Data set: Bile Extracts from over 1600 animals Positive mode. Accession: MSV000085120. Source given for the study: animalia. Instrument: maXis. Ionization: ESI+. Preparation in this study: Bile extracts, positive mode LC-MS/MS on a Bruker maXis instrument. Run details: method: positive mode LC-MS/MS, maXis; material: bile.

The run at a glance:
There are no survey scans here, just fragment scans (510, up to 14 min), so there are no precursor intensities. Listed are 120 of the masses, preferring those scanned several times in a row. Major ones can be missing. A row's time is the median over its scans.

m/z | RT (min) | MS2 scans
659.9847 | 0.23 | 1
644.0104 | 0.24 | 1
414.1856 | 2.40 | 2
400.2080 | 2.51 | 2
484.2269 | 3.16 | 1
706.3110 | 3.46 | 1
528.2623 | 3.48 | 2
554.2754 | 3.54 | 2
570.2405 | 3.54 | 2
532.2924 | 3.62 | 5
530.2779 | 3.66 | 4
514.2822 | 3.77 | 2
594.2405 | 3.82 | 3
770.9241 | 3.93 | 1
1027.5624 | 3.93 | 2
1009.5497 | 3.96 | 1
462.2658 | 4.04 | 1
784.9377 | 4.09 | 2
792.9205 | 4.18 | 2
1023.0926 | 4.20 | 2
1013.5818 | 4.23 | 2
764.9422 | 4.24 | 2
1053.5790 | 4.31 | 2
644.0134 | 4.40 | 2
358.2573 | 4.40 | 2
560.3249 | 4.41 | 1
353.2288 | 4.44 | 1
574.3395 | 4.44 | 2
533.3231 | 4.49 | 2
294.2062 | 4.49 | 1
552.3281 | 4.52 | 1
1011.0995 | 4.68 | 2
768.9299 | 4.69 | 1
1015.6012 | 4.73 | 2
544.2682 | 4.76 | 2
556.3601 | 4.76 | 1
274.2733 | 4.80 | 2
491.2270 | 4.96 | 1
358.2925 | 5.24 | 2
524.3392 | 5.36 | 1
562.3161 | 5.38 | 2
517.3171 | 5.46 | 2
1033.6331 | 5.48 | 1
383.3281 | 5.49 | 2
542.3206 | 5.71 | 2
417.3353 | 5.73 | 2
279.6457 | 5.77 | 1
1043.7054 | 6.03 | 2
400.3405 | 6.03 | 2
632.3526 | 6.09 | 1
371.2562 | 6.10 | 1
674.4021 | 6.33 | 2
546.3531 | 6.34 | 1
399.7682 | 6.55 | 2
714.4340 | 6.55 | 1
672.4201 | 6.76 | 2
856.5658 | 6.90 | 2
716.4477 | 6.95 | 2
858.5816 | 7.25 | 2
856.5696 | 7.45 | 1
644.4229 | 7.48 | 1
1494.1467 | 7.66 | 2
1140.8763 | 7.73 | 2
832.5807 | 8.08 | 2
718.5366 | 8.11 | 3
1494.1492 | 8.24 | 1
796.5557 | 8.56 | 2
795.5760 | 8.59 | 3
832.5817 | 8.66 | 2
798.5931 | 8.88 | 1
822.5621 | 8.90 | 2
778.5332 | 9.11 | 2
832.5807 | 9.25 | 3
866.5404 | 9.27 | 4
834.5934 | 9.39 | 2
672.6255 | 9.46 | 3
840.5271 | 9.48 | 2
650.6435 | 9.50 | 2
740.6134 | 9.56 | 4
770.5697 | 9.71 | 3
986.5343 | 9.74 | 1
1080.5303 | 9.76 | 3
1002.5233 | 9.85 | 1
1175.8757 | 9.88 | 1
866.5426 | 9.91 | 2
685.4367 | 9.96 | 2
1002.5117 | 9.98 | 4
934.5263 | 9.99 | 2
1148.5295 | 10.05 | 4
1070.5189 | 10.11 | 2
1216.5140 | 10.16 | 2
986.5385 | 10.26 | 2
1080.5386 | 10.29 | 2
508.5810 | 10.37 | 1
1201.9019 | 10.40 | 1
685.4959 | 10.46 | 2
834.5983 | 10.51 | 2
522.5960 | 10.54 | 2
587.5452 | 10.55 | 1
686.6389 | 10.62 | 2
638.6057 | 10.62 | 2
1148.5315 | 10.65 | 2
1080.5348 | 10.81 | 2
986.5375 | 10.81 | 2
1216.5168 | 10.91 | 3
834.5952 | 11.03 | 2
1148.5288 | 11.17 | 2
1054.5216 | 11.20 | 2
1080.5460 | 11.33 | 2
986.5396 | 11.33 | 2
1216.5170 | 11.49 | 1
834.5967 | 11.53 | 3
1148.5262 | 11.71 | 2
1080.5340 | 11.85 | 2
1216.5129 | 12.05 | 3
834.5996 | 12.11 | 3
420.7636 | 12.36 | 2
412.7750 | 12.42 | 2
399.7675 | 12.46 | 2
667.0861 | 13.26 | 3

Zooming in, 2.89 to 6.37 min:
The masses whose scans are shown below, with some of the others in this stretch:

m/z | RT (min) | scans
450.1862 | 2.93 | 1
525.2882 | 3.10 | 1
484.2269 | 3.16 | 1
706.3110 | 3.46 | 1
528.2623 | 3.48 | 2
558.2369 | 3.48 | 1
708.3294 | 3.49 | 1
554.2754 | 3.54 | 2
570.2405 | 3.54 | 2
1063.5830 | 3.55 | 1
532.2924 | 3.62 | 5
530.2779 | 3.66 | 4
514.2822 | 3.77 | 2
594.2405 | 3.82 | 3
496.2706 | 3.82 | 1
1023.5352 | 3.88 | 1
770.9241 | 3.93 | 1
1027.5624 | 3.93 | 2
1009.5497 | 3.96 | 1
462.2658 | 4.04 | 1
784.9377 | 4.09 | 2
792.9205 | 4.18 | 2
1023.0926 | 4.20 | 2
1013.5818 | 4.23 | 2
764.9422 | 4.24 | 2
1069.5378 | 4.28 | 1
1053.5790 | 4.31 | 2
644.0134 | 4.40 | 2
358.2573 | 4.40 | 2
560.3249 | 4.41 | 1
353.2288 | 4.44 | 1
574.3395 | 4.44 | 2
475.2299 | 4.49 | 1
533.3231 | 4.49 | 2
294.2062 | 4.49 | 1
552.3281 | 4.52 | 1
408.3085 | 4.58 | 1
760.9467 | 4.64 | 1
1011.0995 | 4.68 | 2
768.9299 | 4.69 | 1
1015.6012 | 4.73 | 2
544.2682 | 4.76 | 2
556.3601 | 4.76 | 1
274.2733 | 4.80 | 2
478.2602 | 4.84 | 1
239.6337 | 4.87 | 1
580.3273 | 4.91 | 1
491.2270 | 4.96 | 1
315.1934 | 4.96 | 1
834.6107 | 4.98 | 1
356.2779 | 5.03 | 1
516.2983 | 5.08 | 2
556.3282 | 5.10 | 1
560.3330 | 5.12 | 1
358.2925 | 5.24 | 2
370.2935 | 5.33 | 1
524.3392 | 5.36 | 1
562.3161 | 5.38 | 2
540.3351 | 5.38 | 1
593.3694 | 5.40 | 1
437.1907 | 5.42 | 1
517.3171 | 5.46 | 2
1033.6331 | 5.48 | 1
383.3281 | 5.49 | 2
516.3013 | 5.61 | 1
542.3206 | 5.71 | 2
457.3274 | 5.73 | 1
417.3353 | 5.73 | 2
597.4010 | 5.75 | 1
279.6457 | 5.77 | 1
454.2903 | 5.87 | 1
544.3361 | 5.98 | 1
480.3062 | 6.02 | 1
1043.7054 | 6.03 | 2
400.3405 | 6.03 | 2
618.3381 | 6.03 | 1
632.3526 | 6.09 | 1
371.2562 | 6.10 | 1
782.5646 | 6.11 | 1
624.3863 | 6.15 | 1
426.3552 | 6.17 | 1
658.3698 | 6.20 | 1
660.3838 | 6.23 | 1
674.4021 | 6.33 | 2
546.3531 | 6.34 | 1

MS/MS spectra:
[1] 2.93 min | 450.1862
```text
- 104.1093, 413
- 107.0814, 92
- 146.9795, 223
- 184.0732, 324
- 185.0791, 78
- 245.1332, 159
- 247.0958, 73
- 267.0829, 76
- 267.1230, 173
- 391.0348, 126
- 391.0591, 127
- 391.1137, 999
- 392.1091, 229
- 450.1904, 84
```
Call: Likely the lipid LPC 9:1;O2 (C17H34NO9P, [M+Na]+). A better scan would help confirm this.
Fragment ions: 267.1230 C14H19O5+; 391.1137 C14H25NaO9P+ loss of C3H9N; 392.1091 C13H24NNaO9P+ loss of C4H10; 450.1904 C17H34NNaO9P+ precursor

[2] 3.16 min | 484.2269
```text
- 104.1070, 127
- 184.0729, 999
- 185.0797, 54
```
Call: A weak lead: PC 12:1;O2, C20H38NO10P, [M+H]+. A better scan would help confirm this.
Fragment ions: 104.1070 C5H14NO+; 185.0797 C9H13O4+

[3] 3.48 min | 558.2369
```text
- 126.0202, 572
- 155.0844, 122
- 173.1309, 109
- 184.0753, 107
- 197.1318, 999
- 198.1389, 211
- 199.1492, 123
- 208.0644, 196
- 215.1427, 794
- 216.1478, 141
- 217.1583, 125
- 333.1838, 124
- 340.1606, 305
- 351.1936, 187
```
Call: Ion formula probably C30H32N5O6+. Another ion of the same compound would help confirm this.
Fragment ions: 155.0844 C12H11+; 173.1309 C13H17+; 197.1318 C15H17+; 199.1492 C15H19+; 215.1427 C15H19O+; 217.1583 C15H21O+; 333.1838 C23H25O2+; 340.1606 C14H22N5O5+

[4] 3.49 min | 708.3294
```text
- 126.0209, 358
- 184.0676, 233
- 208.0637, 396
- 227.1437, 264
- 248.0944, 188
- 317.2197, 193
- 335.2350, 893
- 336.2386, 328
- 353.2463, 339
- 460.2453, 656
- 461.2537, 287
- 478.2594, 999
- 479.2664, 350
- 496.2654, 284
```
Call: Ion formula probably C36H44F2N7O6+. Another ion of the same compound would help confirm this.

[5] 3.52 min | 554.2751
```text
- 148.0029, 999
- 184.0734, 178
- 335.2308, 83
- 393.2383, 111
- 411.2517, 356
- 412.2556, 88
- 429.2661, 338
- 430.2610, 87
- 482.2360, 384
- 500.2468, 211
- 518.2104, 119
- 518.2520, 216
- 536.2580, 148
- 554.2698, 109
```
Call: Ion C26H45NNaO8S+, likely [M+Na]+ of C26H45NO8S; structure open. Likely class: Steroids and steroid derivatives.
Chance of each structure for C26H45NO8S [M+Na]+: 8% CC(CCC(=O)NCCS(=O)(=O)O)C1CCC2C3C(O)C(O)C4CC(O)CCC4(C)C3CC(O)C12C (in silico); 4% CC(CCC(=O)NCCS(=O)(=O)O)C1CCC2C3C(O)CC4C(O)C(O)CCC4(C)C3CC(O)C12C; 88% not listed

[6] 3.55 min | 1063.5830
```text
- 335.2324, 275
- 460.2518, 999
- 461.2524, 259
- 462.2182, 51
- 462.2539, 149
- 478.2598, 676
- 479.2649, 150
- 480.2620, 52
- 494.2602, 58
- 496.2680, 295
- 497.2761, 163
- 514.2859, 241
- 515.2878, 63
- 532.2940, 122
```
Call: The ion is C52H91N2O16S2+. Likely class: Steroids and steroid derivatives.
Fragment ions: 335.2324 C19H31N2O3+

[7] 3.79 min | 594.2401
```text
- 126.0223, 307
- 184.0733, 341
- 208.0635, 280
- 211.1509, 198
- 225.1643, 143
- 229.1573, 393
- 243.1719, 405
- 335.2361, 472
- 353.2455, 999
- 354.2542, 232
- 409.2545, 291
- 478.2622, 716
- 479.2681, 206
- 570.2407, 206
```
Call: Ranked ion formulas (unconfirmed): C26H44NO10S2+, score 0.14. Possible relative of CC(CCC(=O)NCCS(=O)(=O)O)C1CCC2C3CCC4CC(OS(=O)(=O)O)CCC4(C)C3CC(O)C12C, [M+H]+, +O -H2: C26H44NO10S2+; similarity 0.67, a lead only.

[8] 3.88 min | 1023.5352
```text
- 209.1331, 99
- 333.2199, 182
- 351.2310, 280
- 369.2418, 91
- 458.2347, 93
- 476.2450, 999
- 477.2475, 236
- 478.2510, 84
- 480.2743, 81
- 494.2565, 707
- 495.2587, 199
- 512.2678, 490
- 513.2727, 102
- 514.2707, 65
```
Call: Ion formula probably C52H83N2O14S2+. Likely class: Steroids and steroid derivatives. Another ion of the same compound would help confirm this.

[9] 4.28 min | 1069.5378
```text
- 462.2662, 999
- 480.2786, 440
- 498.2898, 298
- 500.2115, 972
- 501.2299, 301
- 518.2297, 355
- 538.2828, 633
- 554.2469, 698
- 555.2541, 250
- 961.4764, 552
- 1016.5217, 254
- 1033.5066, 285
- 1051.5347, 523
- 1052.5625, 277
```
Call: The ion is C52H90KN2O14S2+. Another ion of the same compound would help confirm this.
Fragment ions: 1016.5217 C49H87KNO14S2+ loss of C3H3N; 1051.5347 C52H88KN2O13S2+ loss of H2O

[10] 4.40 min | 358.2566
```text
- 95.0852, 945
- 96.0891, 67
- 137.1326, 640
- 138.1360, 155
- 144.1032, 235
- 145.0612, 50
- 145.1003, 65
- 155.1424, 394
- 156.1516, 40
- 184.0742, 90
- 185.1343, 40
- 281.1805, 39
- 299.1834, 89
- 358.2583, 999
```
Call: Ion C19H36NO5+, likely [M+H]+ of C19H35NO5; structure open.
Fragment ions: 95.0852 C7H11+; 137.1326 C10H17+; 144.1032 C7H14NO2+; 145.1003 C11H13+; 155.1424 C10H19O+; 299.1834 C16H27O5+ loss of C3H9N; 358.2583 C19H36NO5+ precursor

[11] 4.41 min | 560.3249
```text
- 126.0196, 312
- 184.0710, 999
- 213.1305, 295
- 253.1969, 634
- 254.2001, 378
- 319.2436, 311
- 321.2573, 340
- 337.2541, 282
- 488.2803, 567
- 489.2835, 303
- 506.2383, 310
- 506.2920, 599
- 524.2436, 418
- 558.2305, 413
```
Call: Losses from the precursor: 3 H2O to 506.2920.

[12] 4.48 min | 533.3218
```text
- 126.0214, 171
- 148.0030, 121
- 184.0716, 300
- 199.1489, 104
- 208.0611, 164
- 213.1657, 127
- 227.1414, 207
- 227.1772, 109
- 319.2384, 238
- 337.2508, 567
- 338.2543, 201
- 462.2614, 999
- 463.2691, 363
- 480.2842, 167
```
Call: Formula only (level 4): C26H45NO7S, [M+NH4]+.
Fragment ions: 126.0214 C2H8NO3S+; 199.1489 C15H19+; 208.0611 C10H10NO4+; 213.1657 C13H25S+; 227.1414 C16H19O+; 463.2691 C23H43O7S+ loss of C3H6N2

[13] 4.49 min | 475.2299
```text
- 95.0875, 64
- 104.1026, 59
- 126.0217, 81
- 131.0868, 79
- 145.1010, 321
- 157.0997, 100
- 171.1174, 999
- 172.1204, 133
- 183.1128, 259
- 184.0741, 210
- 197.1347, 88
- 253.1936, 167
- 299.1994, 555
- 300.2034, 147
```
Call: Ion C26H35O8+, likely [M+H]+ of C26H34O8; structure open.
Fragment ions: 131.0868 C10H11+; 145.1010 C11H13+; 157.0997 C12H13+; 171.1174 C13H15+; 253.1936 C19H25+; 299.1994 C20H27O2+ loss of C6H8O6

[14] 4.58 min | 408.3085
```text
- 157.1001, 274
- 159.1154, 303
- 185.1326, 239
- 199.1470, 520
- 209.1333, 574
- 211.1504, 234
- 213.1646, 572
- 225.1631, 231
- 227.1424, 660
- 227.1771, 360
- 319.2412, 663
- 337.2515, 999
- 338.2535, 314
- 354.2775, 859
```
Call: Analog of glycocholic acid (CC(CCC(=O)NCC(=O)O)C1CCC2C3C(O)CC4CC(O)CCC4(C)C3CC(O)C12C); mass difference -58.0055, -C2H2O2. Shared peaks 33, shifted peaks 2. That gives C24H41NO4 ([M+H]+). Treat the relationship as a lead only.
Fragment ions: 157.1001 C12H13+; 159.1154 C12H15+; 185.1326 C14H17+; 199.1470 C15H19+; 209.1333 C16H17+; 213.1646 C16H21+; 319.2412 C24H31+; 337.2515 C24H33O+; 354.2775 C24H36NO+ loss of 3 H2O

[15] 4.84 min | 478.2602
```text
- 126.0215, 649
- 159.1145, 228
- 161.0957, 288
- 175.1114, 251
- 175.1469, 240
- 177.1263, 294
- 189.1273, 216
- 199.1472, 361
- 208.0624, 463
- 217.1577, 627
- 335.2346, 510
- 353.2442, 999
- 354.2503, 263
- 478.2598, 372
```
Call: Ion C26H40NO5S+, likely [M+H]+ of C26H39NO5S; structure open. Likely class: Steroids and steroid derivatives.
Chance of each structure: 17% CC(CCC(=O)NCCS(=O)(=O)O)C1CCC2C3C=CC4=CC(=O)CCC4(C)C3CCC12C as [M+H]+ (in silico); 6% CC(CCC(=O)NCCS(=O)(=O)O)C1CCC2C3C(O)CC4=CC(=O)CCC4(C)C3CCC12C as [M+H-H2O]+; 77% not listed
Fragment ions: 126.0215 C2H8NO3S+; 161.0957 C11H13O+; 175.1114 C12H15O+; 175.1469 C13H19+; 177.1263 C12H17O+; 189.1273 C13H17O+; 199.1472 C15H19+; 208.0624 C7H14NO4S+; 217.1577 C15H21O+; 335.2346 C24H31O+; 353.2442 C24H33O2+ loss of C2H7NO3S; 478.2598 C26H40NO5S+ precursor

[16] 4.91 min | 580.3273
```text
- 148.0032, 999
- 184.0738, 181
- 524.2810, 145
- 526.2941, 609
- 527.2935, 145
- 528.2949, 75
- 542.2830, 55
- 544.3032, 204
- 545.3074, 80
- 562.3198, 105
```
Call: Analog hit: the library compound | CC(CCC(O)C(C)C(=O)NCCS(=O)(=O)O)C1CCC2C3C(O)CC4CC(O)CCC4(C)C3CC(O)C12C | [M+Na]+ | delta -15.9949 | -O. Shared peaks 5, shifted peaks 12. Likely C29H51NO7S, observed as [M+Na]+. The formula is firmer than the structure.
Fragment ions: 562.3198 C29H49NNaO6S+ loss of H2O

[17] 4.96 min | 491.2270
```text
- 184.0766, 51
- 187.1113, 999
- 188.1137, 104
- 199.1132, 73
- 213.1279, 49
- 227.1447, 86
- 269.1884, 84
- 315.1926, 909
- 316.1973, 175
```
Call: Ion C26H35O9+, likely [M+H]+ of C26H34O9; structure open.
Chance of each structure for C26H34O9 [M+H]+: 19% CC(C)c1ccc2c(c1)C(=O)CC1C(C)(C(=O)OC3OC(C(=O)O)C(O)C(O)C3O)CCCC21C (in silico); 81% not listed
Fragment ions: 187.1113 C13H15O+; 199.1132 C14H15O+; 213.1279 C15H17O+; 227.1447 C16H19O+; 269.1884 C19H25O+; 315.1926 C20H27O3+ loss of C6H8O6

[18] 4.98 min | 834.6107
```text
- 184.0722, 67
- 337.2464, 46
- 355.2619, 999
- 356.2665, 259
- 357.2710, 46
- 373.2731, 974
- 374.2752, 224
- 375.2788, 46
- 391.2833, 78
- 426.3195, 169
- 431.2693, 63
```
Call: The ion is C48H84NO10+. Likely class: Steroids and steroid derivatives.
Fragment ions: 355.2619 C24H35O2+; 373.2731 C24H37O3+; 391.2833 C24H39O4+; 426.3195 C24H44NO5+; 431.2693 C33H35+

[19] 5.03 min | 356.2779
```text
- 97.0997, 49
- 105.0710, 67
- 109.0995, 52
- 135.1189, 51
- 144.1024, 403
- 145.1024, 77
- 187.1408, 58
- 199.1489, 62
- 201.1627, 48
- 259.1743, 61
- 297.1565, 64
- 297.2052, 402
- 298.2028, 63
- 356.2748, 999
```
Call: Losses from the precursor: C3H9N to 297.2052. Ranked ion formulas (unconfirmed): C20H38NO4+, score 0.62. If C20H38NO4+: peaks explained: 298.2028 C16H28NO4+, 297.2052 C17H29O4+, 145.1024 C11H13+, 109.0995 C8H13+, 105.0710 C8H9+, 97.0997 C7H13+.

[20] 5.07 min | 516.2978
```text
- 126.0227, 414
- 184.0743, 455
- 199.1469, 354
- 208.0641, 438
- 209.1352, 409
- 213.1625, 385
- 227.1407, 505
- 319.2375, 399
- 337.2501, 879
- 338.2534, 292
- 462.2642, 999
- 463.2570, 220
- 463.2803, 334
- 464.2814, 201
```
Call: Formula only (level 4): ion C26H46NO7S+; adduct uncertain.
Fragment ions: 126.0227 C2H8NO3S+; 199.1469 C15H19+; 208.0641 C7H14NO4S+; 209.1352 C13H21S+; 213.1625 C16H21+; 227.1407 C16H19O+; 337.2501 C24H33O+; 462.2642 C26H40NO4S+ loss of 3 H2O

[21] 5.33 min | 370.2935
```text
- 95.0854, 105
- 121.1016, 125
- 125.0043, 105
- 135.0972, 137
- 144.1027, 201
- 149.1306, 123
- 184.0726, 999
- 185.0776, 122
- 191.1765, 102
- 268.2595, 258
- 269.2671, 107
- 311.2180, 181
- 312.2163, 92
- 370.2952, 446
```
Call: Losses from the precursor: C3H9N to 311.2180. By mass alone: 121.1016 C9H13+, 95.0854 C7H11+.

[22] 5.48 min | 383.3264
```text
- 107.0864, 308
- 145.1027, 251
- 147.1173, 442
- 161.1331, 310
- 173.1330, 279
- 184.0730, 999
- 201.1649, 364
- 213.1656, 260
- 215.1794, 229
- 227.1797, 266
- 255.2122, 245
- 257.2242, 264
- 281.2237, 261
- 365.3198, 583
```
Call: By mass alone: 161.1331 C12H17+, 147.1173 C11H15+, 107.0864 C8H11+.

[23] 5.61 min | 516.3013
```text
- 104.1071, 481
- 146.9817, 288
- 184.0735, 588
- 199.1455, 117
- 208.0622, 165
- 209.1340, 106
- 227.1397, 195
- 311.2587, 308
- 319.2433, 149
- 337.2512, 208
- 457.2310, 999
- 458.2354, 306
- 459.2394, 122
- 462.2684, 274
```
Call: Losses from the precursor: 3 H2O to 462.2684, C3H9N to 457.2310. By mass alone: 104.1071 C5H14NO+.

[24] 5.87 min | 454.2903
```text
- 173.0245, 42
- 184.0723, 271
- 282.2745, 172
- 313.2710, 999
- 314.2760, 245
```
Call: The ion is C21H45NO7P+. Likely class: Glycerophospholipids.
Fragment ions: 313.2710 C19H37O3+ loss of C2H8NO4P

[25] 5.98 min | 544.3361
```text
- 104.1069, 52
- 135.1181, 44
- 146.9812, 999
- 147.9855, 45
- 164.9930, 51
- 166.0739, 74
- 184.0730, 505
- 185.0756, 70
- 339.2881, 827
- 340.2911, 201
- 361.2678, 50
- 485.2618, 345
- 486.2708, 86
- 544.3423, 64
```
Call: Ion C26H52NNaO7P+, likely [M+Na]+ of C26H52NO7P; structure open.
Fragment ions: 104.1069 C5H14NO+; 135.1181 C10H15+; 485.2618 C23H43NaO7P+ loss of C3H9N; 544.3423 C26H52NNaO7P+ precursor

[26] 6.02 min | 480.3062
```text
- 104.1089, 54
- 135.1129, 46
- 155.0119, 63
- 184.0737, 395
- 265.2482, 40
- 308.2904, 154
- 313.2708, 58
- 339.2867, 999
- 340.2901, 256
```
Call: The ion is C23H47NO7P+. Likely class: Glycerophospholipids. A better scan would help confirm this.
Fragment ions: 313.2708 C19H37O3+ loss of C4H10NO4P; 339.2867 C21H39O3+ loss of C2H8NO4P

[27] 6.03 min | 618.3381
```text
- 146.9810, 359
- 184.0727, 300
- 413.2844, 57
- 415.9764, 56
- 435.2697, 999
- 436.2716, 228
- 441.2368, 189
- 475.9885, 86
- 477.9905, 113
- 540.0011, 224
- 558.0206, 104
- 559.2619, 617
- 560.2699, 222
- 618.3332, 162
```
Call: Likely the lipid PC 20:1;O2 (C28H54NO10P, [M+Na]+).
Fragment ions: 441.2368 C21H39NaO6P+ loss of C7H15NO4; 559.2619 C25H45NaO10P+ loss of C3H9N; 618.3332 C28H54NNaO10P+ precursor

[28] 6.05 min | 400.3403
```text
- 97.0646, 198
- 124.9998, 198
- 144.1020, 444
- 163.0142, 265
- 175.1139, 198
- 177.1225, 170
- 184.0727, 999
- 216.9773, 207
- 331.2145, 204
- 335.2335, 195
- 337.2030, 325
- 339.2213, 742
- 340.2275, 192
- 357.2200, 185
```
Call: Not annotated.

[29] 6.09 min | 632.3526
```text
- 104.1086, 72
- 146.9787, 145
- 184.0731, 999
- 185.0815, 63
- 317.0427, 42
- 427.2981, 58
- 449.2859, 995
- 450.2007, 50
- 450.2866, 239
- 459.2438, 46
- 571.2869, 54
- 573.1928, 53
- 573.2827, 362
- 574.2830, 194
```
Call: The ion is C29H56NNaO10P+. Likely class: Glycerophospholipids.
Fragment ions: 185.0815 C9H13O4+; 573.2827 C26H47NaO10P+ loss of C3H9N

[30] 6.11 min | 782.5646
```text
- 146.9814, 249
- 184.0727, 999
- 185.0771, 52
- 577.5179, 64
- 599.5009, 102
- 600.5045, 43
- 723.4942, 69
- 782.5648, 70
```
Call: [M+Na]+ of C42H82NO8P. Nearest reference: PC 34:1; the fit is partial.
Fragment ions: 723.4942 C39H73NaO8P+ loss of C3H9N; 782.5648 C42H82NNaO8P+ precursor

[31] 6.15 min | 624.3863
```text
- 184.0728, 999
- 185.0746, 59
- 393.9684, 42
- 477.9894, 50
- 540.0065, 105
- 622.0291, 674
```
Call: A weak lead: PC 22:1;O2, C30H58NO10P, [M+H]+.

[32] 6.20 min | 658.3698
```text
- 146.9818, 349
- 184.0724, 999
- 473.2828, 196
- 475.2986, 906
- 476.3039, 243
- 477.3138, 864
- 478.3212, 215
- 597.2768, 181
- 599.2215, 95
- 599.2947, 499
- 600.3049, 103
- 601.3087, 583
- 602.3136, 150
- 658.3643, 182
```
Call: Ion formula probably C31H58NNaO10P+.
Fragment ions: 599.2947 C28H49NaO10P+ loss of C3H9N; 601.3087 C28H51NaO10P+ loss of C3H7N; 658.3643 C31H58NNaO10P+ precursor

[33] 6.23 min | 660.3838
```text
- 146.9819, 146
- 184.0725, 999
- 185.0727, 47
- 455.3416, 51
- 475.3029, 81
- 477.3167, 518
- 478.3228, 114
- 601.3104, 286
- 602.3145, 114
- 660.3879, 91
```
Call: Ion formula probably C31H60NNaO10P+.
Fragment ions: 601.3104 C28H51NaO10P+ loss of C3H9N; 660.3879 C31H60NNaO10P+ precursor

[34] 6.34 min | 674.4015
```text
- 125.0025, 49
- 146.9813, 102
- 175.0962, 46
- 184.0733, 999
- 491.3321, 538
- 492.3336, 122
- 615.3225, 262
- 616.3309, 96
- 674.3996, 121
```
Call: The ion is C32H62NNaO10P+. Likely class: Glycerophospholipids.
Fragment ions: 175.0962 C8H15O4+; 615.3225 C29H53NaO10P+ loss of C3H9N; 674.3996 C32H62NNaO10P+ precursor

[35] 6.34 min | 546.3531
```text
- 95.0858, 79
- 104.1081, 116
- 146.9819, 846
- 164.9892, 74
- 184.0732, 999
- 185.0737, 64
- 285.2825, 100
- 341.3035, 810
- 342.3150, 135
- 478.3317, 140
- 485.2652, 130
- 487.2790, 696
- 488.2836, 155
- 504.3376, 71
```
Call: The ion is C26H54NNaO7P+.
Fragment ions: 95.0858 C7H11+; 104.1081 C5H14NO+; 341.3035 C21H41O3+; 478.3317 C24H49NO6P+ loss of C2H5NaO; 487.2790 C23H45NaO7P+ loss of C3H9N; 504.3376 C24H52NNaO6P+ loss of C2H2O

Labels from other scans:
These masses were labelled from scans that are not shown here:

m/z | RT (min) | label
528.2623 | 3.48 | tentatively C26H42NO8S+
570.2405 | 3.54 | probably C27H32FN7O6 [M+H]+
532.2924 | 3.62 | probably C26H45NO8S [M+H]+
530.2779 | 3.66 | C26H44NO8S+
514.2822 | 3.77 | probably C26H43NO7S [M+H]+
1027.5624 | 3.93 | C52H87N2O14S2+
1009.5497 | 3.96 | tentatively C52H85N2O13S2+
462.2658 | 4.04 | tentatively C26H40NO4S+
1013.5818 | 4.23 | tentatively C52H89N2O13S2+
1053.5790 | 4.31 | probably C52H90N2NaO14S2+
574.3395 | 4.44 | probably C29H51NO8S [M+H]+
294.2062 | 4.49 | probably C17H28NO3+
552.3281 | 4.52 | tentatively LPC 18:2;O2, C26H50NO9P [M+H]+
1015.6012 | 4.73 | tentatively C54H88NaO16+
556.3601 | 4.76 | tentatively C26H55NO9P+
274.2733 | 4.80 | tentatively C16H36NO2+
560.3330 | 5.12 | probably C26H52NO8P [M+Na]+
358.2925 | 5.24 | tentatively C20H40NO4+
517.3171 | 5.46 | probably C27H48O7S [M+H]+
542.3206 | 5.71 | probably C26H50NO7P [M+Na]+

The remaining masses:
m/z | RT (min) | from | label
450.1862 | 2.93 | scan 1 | likely LPC 9:1;O2, C17H34NO9P [M+Na]+
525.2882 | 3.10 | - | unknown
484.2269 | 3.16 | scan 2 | tentatively PC 12:1;O2, C20H38NO10P [M+H]+
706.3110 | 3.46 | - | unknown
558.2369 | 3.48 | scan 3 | tentatively C30H32N5O6+
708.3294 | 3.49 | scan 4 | tentatively C36H44F2N7O6+
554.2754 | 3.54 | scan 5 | probably C26H45NO8S [M+Na]+
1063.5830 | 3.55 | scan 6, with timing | probably [2M+H]+ of the molecule that gives 532.2924 (C26H45NO8S)
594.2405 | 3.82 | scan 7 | unknown
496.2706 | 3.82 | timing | probably [M+H-H2O]+ of the molecule that gives 514.2822 (C26H43NO7S)
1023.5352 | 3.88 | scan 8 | tentatively C52H83N2O14S2+
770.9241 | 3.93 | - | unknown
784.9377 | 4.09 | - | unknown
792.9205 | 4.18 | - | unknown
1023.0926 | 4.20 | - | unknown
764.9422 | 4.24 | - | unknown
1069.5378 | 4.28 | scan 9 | probably C52H90KN2O14S2+
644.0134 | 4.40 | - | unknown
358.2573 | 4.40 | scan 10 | probably C19H35NO5 [M+H]+
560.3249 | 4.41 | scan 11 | unknown
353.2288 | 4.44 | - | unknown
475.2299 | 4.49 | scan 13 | probably C26H34O8 [M+H]+
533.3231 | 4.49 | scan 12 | probably C26H45NO7S [M+NH4]+
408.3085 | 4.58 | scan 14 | probably C24H41NO4 [M+H]+
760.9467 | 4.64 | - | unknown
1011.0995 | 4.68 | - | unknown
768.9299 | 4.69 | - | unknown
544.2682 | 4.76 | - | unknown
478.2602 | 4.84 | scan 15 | probably C26H39NO5S [M+H]+
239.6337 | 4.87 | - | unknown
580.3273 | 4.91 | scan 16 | probably C29H51NO7S [M+Na]+
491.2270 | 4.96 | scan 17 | probably C26H34O9 [M+H]+
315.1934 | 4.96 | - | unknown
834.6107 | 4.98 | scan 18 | C48H84NO10+
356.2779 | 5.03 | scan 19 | unknown
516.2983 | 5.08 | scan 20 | C26H46NO7S+
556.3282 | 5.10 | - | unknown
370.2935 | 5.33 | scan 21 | unknown
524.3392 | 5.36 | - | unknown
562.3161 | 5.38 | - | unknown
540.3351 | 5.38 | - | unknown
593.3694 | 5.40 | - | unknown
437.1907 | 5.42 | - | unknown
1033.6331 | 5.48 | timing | probably [2M+H]+ of the molecule that gives 517.3171 (C27H48O7S)
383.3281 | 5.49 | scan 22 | unknown
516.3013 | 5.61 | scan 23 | unknown
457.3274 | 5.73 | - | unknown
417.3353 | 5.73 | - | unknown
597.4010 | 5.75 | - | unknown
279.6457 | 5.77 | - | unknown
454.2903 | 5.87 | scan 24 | C21H45NO7P+
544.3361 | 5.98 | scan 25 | probably C26H52NO7P [M+Na]+
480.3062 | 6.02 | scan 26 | probably C23H47NO7P+
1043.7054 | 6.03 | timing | probably [2M+H]+ of the molecule that gives 544.3361 (C26H52NO7P)
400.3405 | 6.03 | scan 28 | unknown
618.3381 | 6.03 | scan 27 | likely PC 20:1;O2, C28H54NO10P [M+Na]+
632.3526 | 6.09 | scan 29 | C29H56NNaO10P+
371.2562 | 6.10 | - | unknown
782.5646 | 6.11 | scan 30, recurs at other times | tentatively PC 34:1 or an isomer, C42H82NO8P [M+Na]+ (perhaps background, or a peak's tail)
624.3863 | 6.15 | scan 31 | tentatively PC 22:1;O2, C30H58NO10P [M+H]+
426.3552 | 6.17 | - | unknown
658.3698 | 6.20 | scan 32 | tentatively C31H58NNaO10P+
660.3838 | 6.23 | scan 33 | tentatively C31H60NNaO10P+
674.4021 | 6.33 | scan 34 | C32H62NNaO10P+
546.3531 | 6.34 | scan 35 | C26H54NNaO7P+

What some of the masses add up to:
- At 3.62 min, 2 masses probably come from one molecule, C26H45NO8S: 532.2924 [M+H]+ and 1063.5830 [2M+H]+.
- At 3.77 min, 2 masses probably come from one molecule, C26H43NO7S: 514.2822 [M+H]+ and 496.2706 [M+H-H2O]+.
- At 5.46 min, 2 masses probably come from one molecule, C27H48O7S: 517.3171 [M+H]+ and 1033.6331 [2M+H]+.
- At 5.98 min, 2 masses probably come from one molecule, C26H52NO7P: 544.3361 [M+Na]+ and 1043.7054 [2M+H]+.